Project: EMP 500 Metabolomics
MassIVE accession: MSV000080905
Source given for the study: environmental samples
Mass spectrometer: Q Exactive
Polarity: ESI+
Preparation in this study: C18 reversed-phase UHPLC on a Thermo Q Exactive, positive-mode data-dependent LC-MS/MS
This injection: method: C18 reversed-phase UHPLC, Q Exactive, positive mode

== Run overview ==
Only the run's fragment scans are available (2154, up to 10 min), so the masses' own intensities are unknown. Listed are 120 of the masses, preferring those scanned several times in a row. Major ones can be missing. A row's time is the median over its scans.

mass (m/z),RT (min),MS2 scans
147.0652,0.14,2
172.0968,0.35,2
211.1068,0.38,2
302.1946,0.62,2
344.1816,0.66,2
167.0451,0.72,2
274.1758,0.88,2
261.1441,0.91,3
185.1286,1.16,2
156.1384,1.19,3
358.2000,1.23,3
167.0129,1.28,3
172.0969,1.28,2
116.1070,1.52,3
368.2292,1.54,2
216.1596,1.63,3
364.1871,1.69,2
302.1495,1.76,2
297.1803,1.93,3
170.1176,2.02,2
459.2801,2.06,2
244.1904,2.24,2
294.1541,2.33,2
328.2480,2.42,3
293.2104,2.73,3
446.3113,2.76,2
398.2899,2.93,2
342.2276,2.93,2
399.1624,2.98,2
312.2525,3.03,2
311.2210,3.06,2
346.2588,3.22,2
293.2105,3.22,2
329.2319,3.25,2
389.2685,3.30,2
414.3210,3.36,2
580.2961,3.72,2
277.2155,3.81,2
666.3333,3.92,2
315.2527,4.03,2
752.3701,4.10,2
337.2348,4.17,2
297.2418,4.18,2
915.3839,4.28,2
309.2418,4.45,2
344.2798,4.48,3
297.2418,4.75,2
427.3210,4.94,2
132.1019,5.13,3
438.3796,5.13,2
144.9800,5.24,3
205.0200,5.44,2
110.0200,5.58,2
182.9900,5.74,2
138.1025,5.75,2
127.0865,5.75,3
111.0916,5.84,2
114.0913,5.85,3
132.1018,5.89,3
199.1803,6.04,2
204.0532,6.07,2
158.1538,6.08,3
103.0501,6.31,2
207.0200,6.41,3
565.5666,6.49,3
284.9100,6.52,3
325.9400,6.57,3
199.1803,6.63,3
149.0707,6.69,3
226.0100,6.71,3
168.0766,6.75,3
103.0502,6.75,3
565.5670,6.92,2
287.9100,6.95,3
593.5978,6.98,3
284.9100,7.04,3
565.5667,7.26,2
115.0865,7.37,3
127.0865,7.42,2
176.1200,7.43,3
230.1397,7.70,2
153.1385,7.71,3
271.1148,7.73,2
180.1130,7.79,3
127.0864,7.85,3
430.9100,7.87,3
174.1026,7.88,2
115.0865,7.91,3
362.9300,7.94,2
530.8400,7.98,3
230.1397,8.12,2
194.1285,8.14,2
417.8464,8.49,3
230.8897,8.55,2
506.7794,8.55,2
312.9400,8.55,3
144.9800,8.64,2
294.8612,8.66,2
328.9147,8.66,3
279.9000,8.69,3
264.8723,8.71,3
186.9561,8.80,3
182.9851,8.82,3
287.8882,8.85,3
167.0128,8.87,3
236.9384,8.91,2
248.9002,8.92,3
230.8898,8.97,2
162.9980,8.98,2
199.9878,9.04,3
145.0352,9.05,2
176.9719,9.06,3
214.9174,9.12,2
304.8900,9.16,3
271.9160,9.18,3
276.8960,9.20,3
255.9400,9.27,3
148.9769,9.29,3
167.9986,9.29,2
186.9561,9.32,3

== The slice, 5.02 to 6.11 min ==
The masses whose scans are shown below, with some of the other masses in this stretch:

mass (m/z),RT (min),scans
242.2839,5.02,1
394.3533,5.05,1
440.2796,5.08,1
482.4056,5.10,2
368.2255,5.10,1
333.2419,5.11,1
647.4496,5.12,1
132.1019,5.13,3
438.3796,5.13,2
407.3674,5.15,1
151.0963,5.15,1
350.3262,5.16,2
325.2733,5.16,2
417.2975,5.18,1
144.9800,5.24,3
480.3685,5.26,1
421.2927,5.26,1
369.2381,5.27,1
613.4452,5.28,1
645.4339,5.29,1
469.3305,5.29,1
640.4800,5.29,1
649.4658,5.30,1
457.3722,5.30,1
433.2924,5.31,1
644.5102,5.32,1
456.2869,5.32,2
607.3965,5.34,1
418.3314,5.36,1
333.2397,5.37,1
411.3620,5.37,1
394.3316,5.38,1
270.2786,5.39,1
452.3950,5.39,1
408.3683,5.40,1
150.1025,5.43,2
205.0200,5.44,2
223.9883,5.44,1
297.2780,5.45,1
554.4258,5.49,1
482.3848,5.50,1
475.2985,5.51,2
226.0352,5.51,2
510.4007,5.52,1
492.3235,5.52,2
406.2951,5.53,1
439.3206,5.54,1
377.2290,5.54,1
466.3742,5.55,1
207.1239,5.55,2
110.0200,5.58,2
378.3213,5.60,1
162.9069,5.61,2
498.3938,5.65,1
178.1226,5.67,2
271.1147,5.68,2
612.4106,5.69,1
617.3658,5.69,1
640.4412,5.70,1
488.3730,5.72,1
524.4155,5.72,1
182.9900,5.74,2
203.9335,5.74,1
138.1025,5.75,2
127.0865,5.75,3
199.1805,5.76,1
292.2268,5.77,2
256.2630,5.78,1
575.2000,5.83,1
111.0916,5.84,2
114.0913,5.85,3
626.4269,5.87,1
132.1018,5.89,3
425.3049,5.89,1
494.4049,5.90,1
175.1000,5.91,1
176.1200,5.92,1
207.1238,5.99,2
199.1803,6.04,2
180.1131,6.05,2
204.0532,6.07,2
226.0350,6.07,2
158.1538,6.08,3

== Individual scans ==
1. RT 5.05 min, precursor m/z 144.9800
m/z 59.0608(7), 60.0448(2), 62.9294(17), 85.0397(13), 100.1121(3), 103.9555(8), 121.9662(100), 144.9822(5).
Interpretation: Reads as inorganic or metal-containing ion. A better scan would help confirm this.

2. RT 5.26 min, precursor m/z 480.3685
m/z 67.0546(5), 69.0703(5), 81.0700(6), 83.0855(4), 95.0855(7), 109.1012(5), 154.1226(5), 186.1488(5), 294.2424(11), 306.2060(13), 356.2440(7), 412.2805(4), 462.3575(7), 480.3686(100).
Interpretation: Best ion formula, uncertain: C28H50NO5+.
Peak formulas, by exact mass: 480.3686 = C28H50NO5+ precursor | 462.3575 = C28H48NO4+ (loss of H2O) | 356.2440 = C19H34NO5+ | 306.2060 = C18H28NO3+ | 294.2424 = C18H32NO2+ | 186.1488 = C10H20NO2+ | 154.1226 = C9H16NO+ | 109.1012 = C8H13+ | 95.0855 = C7H11+ | 83.0855 = C6H11+ | 81.0700 = C6H9+ | 69.0703 = C5H9+ | 67.0546 = C5H7+

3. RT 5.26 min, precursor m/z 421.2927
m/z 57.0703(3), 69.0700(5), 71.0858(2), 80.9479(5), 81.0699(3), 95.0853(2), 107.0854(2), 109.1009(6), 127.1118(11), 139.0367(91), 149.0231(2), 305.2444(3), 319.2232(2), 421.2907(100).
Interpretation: Best ion formula, uncertain: C23H42NaO5+. This ion alone may not settle the call.
Peak formulas, by exact mass: 421.2907 = C23H42NaO5+ precursor | 139.0367 = C5H8NaO3+ | 127.1118 = C8H15O+ | 109.1009 = C8H13+ | 69.0700 = C5H9+

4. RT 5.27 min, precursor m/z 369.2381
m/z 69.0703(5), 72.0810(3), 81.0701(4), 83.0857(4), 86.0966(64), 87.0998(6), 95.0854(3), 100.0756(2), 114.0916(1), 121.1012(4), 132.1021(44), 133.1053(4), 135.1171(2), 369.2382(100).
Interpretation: Fragments with one fitting formula: 132.1021 C6H14NO2+, 121.1012 C9H13+, 86.0966 C5H12N+, 83.0857 C6H11+, 81.0701 C6H9+, 69.0703 C5H9+. Tentative formulas, best first: C19H33N2O5+ 0.45. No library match.

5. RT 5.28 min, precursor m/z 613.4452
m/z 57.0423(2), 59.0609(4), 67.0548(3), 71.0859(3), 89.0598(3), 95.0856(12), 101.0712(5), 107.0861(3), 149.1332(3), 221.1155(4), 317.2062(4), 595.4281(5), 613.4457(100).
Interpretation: Best ion formula, uncertain: C38H61O6+.
Peak formulas, by exact mass: 613.4457 = C38H61O6+ precursor | 149.1332 = C11H17+ | 107.0861 = C8H11+ | 95.0856 = C7H11+ | 71.0859 = C5H11+ | 67.0548 = C5H7+

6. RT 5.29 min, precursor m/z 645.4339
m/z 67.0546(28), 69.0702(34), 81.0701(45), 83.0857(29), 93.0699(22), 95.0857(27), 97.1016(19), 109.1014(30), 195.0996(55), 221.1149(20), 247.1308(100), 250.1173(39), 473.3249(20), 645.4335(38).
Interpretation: Ion C36H62NaO8+, likely [M+Na]+ of C36H62O8; structure open. A better scan would help confirm this.
Peak formulas, by exact mass: 645.4335 = C36H62NaO8+ precursor | 247.1308 = C13H20NaO3+ | 221.1149 = C11H18NaO3+ | 195.0996 = C9H16NaO3+ | 109.1014 = C8H13+ | 97.1016 = C7H13+ | 95.0857 = C7H11+ | 93.0699 = C7H9+ | 83.0857 = C6H11+ | 81.0701 = C6H9+ | 69.0702 = C5H9+ | 67.0546 = C5H7+

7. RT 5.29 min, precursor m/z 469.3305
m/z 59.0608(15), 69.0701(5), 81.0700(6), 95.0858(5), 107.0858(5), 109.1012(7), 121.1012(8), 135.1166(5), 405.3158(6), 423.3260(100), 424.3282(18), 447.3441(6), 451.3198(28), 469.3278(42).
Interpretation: The ion is C30H45O4+.
Peak formulas, by exact mass: 469.3278 = C30H45O4+ precursor | 451.3198 = C30H43O3+ (loss of H2O) | 423.3260 = C29H43O2+ (loss of CH2O2) | 405.3158 = C29H41O+ (loss of CH2O2 + H2O) | 135.1166 = C10H15+ | 121.1012 = C9H13+ | 109.1012 = C8H13+ | 107.0858 = C8H11+ | 95.0858 = C7H11+ | 81.0700 = C6H9+ | 69.0701 = C5H9+

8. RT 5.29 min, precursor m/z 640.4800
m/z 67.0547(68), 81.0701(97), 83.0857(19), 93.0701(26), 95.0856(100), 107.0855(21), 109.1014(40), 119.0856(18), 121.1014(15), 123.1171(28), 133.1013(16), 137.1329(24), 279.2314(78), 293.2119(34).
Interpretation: Appears at about the same time as scan 6, and the two masses fit one molecule, C36H62O8, as [M+Na]+ there and [M+NH4]+ here. That would make the ion C36H66NO8+.
Peak formulas, by exact mass: 293.2119 = C18H29O3+ | 279.2314 = C18H31O2+ | 137.1329 = C10H17+ | 133.1013 = C10H13+ | 123.1171 = C9H15+ | 121.1014 = C9H13+ | 119.0856 = C9H11+ | 109.1014 = C8H13+ | 107.0855 = C8H11+ | 95.0856 = C7H11+ | 93.0701 = C7H9+ | 83.0857 = C6H11+ | 81.0701 = C6H9+ | 67.0547 = C5H7+

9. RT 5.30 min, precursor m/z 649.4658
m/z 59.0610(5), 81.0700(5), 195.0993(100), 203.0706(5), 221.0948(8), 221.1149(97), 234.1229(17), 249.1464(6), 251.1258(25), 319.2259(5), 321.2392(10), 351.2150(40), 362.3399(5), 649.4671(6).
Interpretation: Best ion formula, uncertain: C36H66NaO8+. This ion alone may not settle the call.
Peak formulas, by exact mass: 649.4671 = C36H66NaO8+ precursor | 321.2392 = C18H34NaO3+ | 251.1258 = C12H20NaO4+ | 249.1464 = C13H22NaO3+ | 221.1149 = C11H18NaO3+ | 203.0706 = C12H11O3+ | 195.0993 = C9H16NaO3+ | 81.0700 = C6H9+

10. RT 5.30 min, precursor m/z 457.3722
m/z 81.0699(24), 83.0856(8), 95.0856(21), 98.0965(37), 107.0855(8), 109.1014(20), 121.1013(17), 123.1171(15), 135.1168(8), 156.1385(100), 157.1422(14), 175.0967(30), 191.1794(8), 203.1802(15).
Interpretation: Fragments with one fitting formula: 156.1385 C9H18NO+, 135.1168 C10H15+, 123.1171 C9H15+, 121.1013 C9H13+, 109.1014 C8H13+, 107.0855 C8H11+, 98.0965 C6H12N+, 95.0856 C7H11+, 83.0856 C6H11+, 81.0699 C6H9+. Formula: undetermined. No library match.

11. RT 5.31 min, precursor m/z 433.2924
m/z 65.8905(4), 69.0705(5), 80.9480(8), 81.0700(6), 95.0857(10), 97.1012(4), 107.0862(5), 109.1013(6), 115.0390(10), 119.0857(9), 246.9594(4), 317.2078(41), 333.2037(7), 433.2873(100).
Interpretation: Fragments with one fitting formula: 119.0857 C9H11+, 115.0390 C5H7O3+, 109.1013 C8H13+, 107.0862 C8H11+, 97.1012 C7H13+, 95.0857 C7H11+, 81.0700 C6H9+, 69.0705 C5H9+. Tentative formulas, best first: C24H42NaO5+ 0.17. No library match.

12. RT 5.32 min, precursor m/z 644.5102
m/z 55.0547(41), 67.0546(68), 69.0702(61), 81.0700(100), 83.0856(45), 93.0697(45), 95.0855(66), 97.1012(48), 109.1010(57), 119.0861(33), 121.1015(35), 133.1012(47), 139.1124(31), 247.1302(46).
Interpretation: Best ion formula, uncertain: C36H70NO8+.
Peak formulas, by exact mass: 139.1124 = C9H15O+ | 133.1012 = C10H13+ | 121.1015 = C9H13+ | 119.0861 = C9H11+ | 109.1010 = C8H13+ | 97.1012 = C7H13+ | 95.0855 = C7H11+ | 93.0697 = C7H9+ | 83.0856 = C6H11+ | 81.0700 = C6H9+ | 69.0702 = C5H9+ | 67.0546 = C5H7+ | 55.0547 = C4H7+

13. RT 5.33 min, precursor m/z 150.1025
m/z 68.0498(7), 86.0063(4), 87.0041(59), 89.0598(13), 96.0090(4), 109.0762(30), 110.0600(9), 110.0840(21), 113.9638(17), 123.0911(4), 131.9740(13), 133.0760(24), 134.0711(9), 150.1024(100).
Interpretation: The ion is C8H12N3+. A better scan would help confirm this.

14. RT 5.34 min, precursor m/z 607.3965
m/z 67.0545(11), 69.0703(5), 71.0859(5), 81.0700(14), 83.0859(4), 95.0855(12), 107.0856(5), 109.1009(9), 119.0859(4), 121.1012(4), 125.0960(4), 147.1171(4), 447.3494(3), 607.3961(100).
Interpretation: Best ion formula, uncertain: C36H56NaO6+. This ion alone may not settle the call.
Peak formulas, by exact mass: 607.3961 = C36H56NaO6+ precursor | 447.3494 = C28H47O4+ | 147.1171 = C11H15+ | 125.0960 = C8H13O+ | 121.1012 = C9H13+ | 119.0859 = C9H11+ | 109.1009 = C8H13+ | 107.0856 = C8H11+ | 95.0855 = C7H11+ | 83.0859 = C6H11+ | 81.0700 = C6H9+ | 71.0859 = C5H11+ | 69.0703 = C5H9+ | 67.0545 = C5H7+

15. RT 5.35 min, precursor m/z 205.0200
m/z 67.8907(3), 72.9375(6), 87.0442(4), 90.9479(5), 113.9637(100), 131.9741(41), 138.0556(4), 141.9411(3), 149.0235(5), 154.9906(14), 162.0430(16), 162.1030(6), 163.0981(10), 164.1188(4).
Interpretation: Reads as inorganic or metal-containing ion.

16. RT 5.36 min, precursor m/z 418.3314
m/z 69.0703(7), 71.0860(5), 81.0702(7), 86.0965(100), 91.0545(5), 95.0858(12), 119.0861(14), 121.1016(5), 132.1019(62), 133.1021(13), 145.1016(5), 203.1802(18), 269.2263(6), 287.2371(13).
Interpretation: Ion C26H44NO3+, likely [M+H]+ of C26H43NO3; structure open.
Peak formulas, by exact mass: 287.2371 = C20H31O+ | 269.2263 = C20H29+ | 203.1802 = C15H23+ | 145.1016 = C11H13+ | 133.1021 = C10H13+ | 132.1019 = C6H14NO2+ | 121.1016 = C9H13+ | 119.0861 = C9H11+ | 95.0858 = C7H11+ | 91.0545 = C7H7+ | 86.0965 = C5H12N+ | 81.0702 = C6H9+ | 71.0860 = C5H11+ | 69.0703 = C5H9+

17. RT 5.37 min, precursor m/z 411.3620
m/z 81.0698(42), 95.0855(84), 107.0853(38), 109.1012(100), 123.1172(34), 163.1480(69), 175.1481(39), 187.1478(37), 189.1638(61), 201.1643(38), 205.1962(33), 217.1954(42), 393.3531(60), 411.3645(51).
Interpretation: The ion is C29H47O+.
Peak formulas, by exact mass: 411.3645 = C29H47O+ precursor | 393.3531 = C29H45+ (loss of H2O) | 217.1954 = C16H25+ | 205.1962 = C15H25+ | 201.1643 = C15H21+ | 189.1638 = C14H21+ | 187.1478 = C14H19+ | 175.1481 = C13H19+ | 163.1480 = C12H19+ | 123.1172 = C9H15+ | 109.1012 = C8H13+ | 107.0853 = C8H11+ | 95.0855 = C7H11+ | 81.0698 = C6H9+

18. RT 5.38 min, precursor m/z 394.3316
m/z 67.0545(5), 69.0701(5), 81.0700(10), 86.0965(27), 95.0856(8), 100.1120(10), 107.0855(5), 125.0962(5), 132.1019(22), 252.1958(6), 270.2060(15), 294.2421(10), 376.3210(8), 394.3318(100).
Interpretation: The ion is C24H44NO3+.
Peak formulas, by exact mass: 394.3318 = C24H44NO3+ precursor | 376.3210 = C24H42NO2+ (loss of H2O) | 294.2421 = C18H32NO2+ | 270.2060 = C15H28NO3+ | 252.1958 = C15H26NO2+ | 132.1019 = C6H14NO2+ | 125.0962 = C8H13O+ | 107.0855 = C8H11+ | 100.1120 = C6H14N+ | 95.0856 = C7H11+ | 86.0965 = C5H12N+ | 81.0700 = C6H9+ | 69.0701 = C5H9+ | 67.0545 = C5H7+

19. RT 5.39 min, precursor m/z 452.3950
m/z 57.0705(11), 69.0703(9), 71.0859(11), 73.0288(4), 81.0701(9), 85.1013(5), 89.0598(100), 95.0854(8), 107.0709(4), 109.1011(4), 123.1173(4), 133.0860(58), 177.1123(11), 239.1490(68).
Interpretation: [M+NH4]+ of C24H50O6; probably CCCCCCCCCCCCCCOCCOCCOCCOCCOCCO or a near isomer. Class: Organooxygen compounds.
Peak formulas, by exact mass: 239.1490 = C10H23O6+ | 109.1011 = C8H13+ | 95.0854 = C7H11+ | 85.1013 = C6H13+ | 81.0701 = C6H9+ | 71.0859 = C5H11+ | 69.0703 = C5H9+ | 57.0705 = C4H9+

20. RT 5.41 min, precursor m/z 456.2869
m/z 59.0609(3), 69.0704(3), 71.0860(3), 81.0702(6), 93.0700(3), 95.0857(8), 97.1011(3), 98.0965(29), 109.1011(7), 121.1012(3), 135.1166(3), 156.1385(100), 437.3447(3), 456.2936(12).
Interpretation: Elutes with scan 16, and the two masses fit one molecule, C26H43NO3, as [M+H]+ there and [M+K]+ here. The ion is then C26H43KNO3+.
Peak formulas, by exact mass: 156.1385 = C9H18NO+ | 109.1011 = C8H13+ | 98.0965 = C6H12N+ | 95.0857 = C7H11+ | 81.0702 = C6H9+

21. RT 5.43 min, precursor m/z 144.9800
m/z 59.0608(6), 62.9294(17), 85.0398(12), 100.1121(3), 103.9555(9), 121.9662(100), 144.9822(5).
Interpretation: Reads as inorganic or metal-containing ion. A better scan would help confirm this.

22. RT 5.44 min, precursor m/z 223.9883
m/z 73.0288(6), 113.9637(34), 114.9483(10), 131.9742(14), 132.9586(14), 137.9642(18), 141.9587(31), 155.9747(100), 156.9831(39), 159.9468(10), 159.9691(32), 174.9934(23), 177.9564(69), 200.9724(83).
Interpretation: Reads as inorganic or metal-containing ion.

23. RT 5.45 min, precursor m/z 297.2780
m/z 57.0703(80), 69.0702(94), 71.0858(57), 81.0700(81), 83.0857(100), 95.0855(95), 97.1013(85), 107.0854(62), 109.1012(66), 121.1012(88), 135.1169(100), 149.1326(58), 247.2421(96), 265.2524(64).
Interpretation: The ion is C19H37O2+.
Peak formulas, by exact mass: 265.2524 = C18H33O+ (loss of CH4O) | 247.2421 = C18H31+ | 149.1326 = C11H17+ | 135.1169 = C10H15+ | 121.1012 = C9H13+ | 109.1012 = C8H13+ | 107.0854 = C8H11+ | 97.1013 = C7H13+ | 95.0855 = C7H11+ | 83.0857 = C6H11+ | 81.0700 = C6H9+ | 71.0858 = C5H11+ | 69.0702 = C5H9+ | 57.0703 = C4H9+

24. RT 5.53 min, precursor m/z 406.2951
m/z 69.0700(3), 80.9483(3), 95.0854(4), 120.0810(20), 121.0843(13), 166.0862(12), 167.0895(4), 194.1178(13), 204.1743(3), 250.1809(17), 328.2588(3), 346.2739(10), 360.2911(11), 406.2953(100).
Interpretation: Ion C24H40NO4+, likely [M+H]+ of C24H39NO4; structure open.
Peak formulas, by exact mass: 406.2953 = C24H40NO4+ precursor | 360.2911 = C23H38NO2+ (loss of CH2O2) | 346.2739 = C22H36NO2+ (loss of C2H4O2) | 250.1809 = C15H24NO2+ | 204.1743 = C14H22N+ | 194.1178 = C11H16NO2+ | 166.0862 = C9H12NO2+ | 120.0810 = C8H10N+ | 95.0854 = C7H11+ | 69.0700 = C5H9+
Structure candidates for C24H39NO4 [M+H]+, most likely first: CCCCCCCCCCCCC(O)CC(=O)NC(Cc1ccccc1)C(=O)O (in silico), p=0.11 | not listed, p=0.89

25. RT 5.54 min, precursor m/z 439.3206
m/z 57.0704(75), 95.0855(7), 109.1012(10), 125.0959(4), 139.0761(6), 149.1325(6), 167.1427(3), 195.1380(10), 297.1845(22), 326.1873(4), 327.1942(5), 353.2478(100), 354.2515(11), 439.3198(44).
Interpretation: The ion is C29H43O3+.
Peak formulas, by exact mass: 439.3198 = C29H43O3+ precursor | 353.2478 = C24H33O2+ (loss of C5H10O) | 327.1942 = C21H27O3+ | 297.1845 = C20H25O2+ | 195.1380 = C12H19O2+ | 149.1325 = C11H17+ | 139.0761 = C8H11O2+ | 125.0959 = C8H13O+ | 109.1012 = C8H13+ | 95.0855 = C7H11+ | 57.0704 = C4H9+

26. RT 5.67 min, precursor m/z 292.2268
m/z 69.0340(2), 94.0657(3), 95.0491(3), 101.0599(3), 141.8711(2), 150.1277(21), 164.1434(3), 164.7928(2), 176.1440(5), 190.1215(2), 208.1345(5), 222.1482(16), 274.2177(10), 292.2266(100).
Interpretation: The ion is C18H30NO2+.
Peak formulas, by exact mass: 292.2266 = C18H30NO2+ precursor | 274.2177 = C18H28NO+ (loss of H2O) | 222.1482 = C13H20NO2+ (loss of C5H10) | 176.1440 = C12H18N+ | 164.1434 = C11H18N+ | 150.1277 = C10H16N+ | 101.0599 = C5H9O2+ | 95.0491 = C6H7O+ | 94.0657 = C6H8N+ | 69.0340 = C4H5O+

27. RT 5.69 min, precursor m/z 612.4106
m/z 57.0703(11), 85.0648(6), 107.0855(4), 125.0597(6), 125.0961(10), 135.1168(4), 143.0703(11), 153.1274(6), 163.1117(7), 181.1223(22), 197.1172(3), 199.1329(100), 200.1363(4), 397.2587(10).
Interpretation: Ion C33H58NO9+, likely [M+NH4]+ of C33H54O9; structure open. Class: Macrolides and analogues.
Peak formulas, by exact mass: 397.2587 = C22H37O6+ | 199.1329 = C11H19O3+ | 181.1223 = C11H17O2+ | 163.1117 = C11H15O+ | 153.1274 = C10H17O+ | 143.0703 = C7H11O3+ | 125.0961 = C8H13O+ | 125.0597 = C7H9O2+ | 107.0855 = C8H11+ | 85.0648 = C5H9O+ | 57.0703 = C4H9+
Structure candidates for C33H54O9 [M+NH4]+, most likely first: CCC1CC2CCC(O2)C(C)C(=O)OC(CC)CC2CCC(O2)C(C)C(=O)OC(CC)CC2CCC(O2)C(C)C(=O)O1 (in silico), p=0.16 | not listed, p=0.84

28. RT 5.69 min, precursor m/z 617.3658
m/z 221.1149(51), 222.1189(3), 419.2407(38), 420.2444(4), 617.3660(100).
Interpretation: Elutes with scan 27, and together they fit one molecule, C33H54O9, as [M+NH4]+ there and [M+Na]+ here. The ion is then C33H54NaO9+.
Peak formulas, by exact mass: 617.3660 = C33H54NaO9+ precursor | 221.1149 = C11H18NaO3+
Structure candidates for C33H54O9 [M+Na]+, most likely first: CCC1CC2CCC(O2)C(C)C(=O)OC(CC)CC2CCC(O2)C(C)C(=O)OC(CC)CC2CCC(O2)C(C)C(=O)O1 (in silico), p=0.13 | not listed, p=0.87

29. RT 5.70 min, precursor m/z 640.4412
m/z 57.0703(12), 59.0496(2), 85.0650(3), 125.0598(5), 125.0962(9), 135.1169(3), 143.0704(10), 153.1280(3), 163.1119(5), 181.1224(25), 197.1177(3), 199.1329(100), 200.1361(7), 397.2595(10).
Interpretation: Ion C35H62NO9+, likely [M+NH4]+ of C35H58O9; structure open.
Peak formulas, by exact mass: 397.2595 = C22H37O6+ | 199.1329 = C11H19O3+ | 181.1224 = C11H17O2+ | 163.1119 = C11H15O+ | 143.0704 = C7H11O3+ | 125.0962 = C8H13O+ | 125.0598 = C7H9O2+ | 57.0703 = C4H9+

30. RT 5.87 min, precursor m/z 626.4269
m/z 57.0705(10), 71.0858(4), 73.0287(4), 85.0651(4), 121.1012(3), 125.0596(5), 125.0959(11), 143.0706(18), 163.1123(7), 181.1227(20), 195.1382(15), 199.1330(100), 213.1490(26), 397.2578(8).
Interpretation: Ion C34H60NO9+, likely [M+NH4]+ of C34H56O9; structure open.
Peak formulas, by exact mass: 397.2578 = C22H37O6+ | 213.1490 = C12H21O3+ | 199.1330 = C11H19O3+ | 195.1382 = C12H19O2+ | 181.1227 = C11H17O2+ | 163.1123 = C11H15O+ | 143.0706 = C7H11O3+ | 125.0959 = C8H13O+ | 125.0596 = C7H9O2+ | 57.0705 = C4H9+
Structure candidates for C34H56O9 [M+NH4]+, most likely first: CCC1CC2CCC(O2)C(C)C(=O)OC(C(C)C)CC2CCC(O2)C(C)C(=O)OC(CC)CC2CCC(O2)C(C)C(=O)O1 (in silico), p=0.07 | CCC1CC2CCC(O2)C(CC)C(=O)OC(CC)CC2CCC(O2)C(C)C(=O)OC(CC)CC2CCC(O2)C(C)C(=O)O1 (in silico), p=0.03 | not listed, p=0.90

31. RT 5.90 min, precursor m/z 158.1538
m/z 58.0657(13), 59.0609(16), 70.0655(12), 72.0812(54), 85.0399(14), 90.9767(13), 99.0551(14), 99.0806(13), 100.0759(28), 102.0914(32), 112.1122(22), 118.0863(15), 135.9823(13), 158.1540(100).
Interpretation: Ion C9H20NO+, likely [M+H]+ of C9H19NO; structure open.
Peak formulas, by exact mass: 158.1540 = C9H20NO+ precursor | 112.1122 = C7H14N+ (loss of C2H6O) | 102.0914 = C5H12NO+ (loss of C4H8) | 100.0759 = C5H10NO+ (loss of C4H10) | 99.0806 = C6H11O+ (loss of C3H9N) | 72.0812 = C4H10N+ (loss of C5H10O) | 70.0655 = C4H8N+ (loss of C5H12O) | 58.0657 = C3H8N+

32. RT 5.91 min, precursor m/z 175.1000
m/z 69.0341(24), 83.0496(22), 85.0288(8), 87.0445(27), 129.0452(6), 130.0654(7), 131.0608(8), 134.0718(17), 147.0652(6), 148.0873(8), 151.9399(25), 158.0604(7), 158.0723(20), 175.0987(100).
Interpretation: Fragments with one fitting formula: 131.0608 C8H7N2+, 130.0654 C9H8N+, 129.0452 C8H5N2+. Formula: undetermined. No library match.

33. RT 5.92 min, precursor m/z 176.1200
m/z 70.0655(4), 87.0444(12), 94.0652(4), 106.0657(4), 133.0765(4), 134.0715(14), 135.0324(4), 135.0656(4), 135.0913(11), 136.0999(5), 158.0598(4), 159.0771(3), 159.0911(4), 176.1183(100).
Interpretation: Best ion formula, uncertain: C10H14N3+.
Peak formulas, by exact mass: 176.1183 = C10H14N3+ precursor | 159.0911 = C10H11N2+ (loss of NH3) | 136.0999 = C8H12N2+• | 135.0913 = C8H11N2+ (loss of C2H3N) | 134.0715 = C7H8N3+ (loss of C3H6) | 133.0765 = C8H9N2+ (loss of C2H5N) | 106.0657 = C7H8N+ (loss of C3H6N2) | 94.0652 = C6H8N+ (loss of C4H6N2) | 70.0655 = C4H8N+

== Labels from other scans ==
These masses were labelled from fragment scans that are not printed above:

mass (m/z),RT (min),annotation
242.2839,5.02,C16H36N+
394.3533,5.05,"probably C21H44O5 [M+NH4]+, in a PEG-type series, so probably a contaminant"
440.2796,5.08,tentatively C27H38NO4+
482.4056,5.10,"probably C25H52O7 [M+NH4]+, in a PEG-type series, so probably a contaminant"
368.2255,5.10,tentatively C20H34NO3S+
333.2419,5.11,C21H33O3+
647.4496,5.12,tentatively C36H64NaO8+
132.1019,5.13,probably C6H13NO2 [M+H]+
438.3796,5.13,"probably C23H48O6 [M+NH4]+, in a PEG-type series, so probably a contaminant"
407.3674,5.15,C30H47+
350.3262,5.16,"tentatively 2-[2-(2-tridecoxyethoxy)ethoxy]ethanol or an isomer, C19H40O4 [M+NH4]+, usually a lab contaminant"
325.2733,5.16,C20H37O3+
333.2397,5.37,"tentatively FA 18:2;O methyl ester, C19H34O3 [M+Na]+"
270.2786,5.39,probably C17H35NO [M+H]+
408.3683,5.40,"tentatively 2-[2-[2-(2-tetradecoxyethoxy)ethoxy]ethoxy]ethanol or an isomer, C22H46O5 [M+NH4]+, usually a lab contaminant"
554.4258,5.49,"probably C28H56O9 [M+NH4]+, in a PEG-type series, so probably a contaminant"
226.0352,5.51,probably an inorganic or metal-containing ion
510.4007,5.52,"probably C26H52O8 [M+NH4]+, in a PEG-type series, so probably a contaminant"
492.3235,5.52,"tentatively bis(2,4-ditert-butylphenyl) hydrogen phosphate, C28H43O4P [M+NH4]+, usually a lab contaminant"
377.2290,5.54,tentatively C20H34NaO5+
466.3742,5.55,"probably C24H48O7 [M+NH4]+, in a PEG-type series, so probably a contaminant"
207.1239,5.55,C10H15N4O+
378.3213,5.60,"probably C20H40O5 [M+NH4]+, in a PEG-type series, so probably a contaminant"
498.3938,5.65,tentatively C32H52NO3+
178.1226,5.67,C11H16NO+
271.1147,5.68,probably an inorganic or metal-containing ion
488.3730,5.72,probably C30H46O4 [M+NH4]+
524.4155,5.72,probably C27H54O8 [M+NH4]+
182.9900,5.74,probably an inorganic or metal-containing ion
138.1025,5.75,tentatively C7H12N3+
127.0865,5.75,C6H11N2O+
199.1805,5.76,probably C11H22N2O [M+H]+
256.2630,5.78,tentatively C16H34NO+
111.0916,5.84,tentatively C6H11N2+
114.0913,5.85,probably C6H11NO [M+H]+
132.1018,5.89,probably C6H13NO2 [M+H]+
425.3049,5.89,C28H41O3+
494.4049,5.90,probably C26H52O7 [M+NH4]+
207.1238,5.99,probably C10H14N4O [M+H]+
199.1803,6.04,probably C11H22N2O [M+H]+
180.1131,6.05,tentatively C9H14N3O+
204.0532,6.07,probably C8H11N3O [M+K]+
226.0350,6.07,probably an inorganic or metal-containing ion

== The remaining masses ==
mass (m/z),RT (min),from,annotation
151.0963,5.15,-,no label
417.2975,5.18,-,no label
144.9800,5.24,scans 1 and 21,probably an inorganic or metal-containing ion
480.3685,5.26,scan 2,tentatively C28H50NO5+
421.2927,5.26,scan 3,tentatively C23H42NaO5+
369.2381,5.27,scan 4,no label
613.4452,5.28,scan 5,tentatively C38H61O6+
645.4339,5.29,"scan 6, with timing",probably [M+Na]+ of the molecule that gives 640.4800 (C36H62O8)
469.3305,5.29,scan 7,C30H45O4+
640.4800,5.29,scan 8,probably C36H62O8 [M+NH4]+
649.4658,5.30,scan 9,tentatively C36H66NaO8+
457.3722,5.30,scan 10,no label
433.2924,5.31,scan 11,no label
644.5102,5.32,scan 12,tentatively C36H70NO8+
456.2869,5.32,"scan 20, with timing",probably [M+K]+ of the molecule that gives 418.3314 (C26H43NO3)
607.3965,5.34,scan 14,tentatively C36H56NaO6+
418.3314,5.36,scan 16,probably C26H43NO3 [M+H]+
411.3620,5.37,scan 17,C29H47O+
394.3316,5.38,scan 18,C24H44NO3+
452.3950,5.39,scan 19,"likely CCCCCCCCCCCCCCOCCOCCOCCOCCOCCO or an isomer, C24H50O6 [M+NH4]+, usually a lab contaminant"
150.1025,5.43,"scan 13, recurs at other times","probably C8H12N3+ (perhaps background, or a peak's tail)"
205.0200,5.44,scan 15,probably an inorganic or metal-containing ion
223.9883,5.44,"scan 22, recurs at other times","probably an inorganic or metal-containing ion (perhaps background, or a peak's tail)"
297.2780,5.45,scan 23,C19H37O2+
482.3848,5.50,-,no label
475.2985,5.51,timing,"probably [M+H]+ of the molecule that gives 492.3235 (C28H43O4P), usually a lab contaminant"
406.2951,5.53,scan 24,probably C24H39NO4 [M+H]+
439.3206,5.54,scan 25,C29H43O3+
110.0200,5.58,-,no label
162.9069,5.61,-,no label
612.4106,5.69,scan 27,probably C33H54O9 [M+NH4]+
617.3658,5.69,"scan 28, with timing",probably [M+Na]+ of the molecule that gives 612.4106 (C33H54O9)
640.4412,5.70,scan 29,probably C35H58O9 [M+NH4]+
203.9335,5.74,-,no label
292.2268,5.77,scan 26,C18H30NO2+
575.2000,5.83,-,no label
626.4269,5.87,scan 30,probably C34H56O9 [M+NH4]+
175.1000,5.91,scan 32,no label
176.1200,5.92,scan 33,tentatively C10H14N3+
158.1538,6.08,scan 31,probably C9H19NO [M+H]+

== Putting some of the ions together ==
- At 5.29 min, 2 masses probably come from one molecule, C36H62O8: 640.4800 [M+NH4]+ and 645.4339 [M+Na]+.
- At 5.36 min, 2 masses probably come from one molecule, C26H43NO3: 418.3314 [M+H]+ and 456.2869 [M+K]+.
- At 5.52 min, 2 masses probably come from one molecule, tentatively bis(2,4-ditert-butylphenyl) hydrogen phosphate (C28H43O4P), usually a lab contaminant: 492.3235 [M+NH4]+ and 475.2985 [M+H]+.
- At 5.69 min, 2 masses probably come from one molecule, C33H54O9: 612.4106 [M+NH4]+ and 617.3658 [M+Na]+.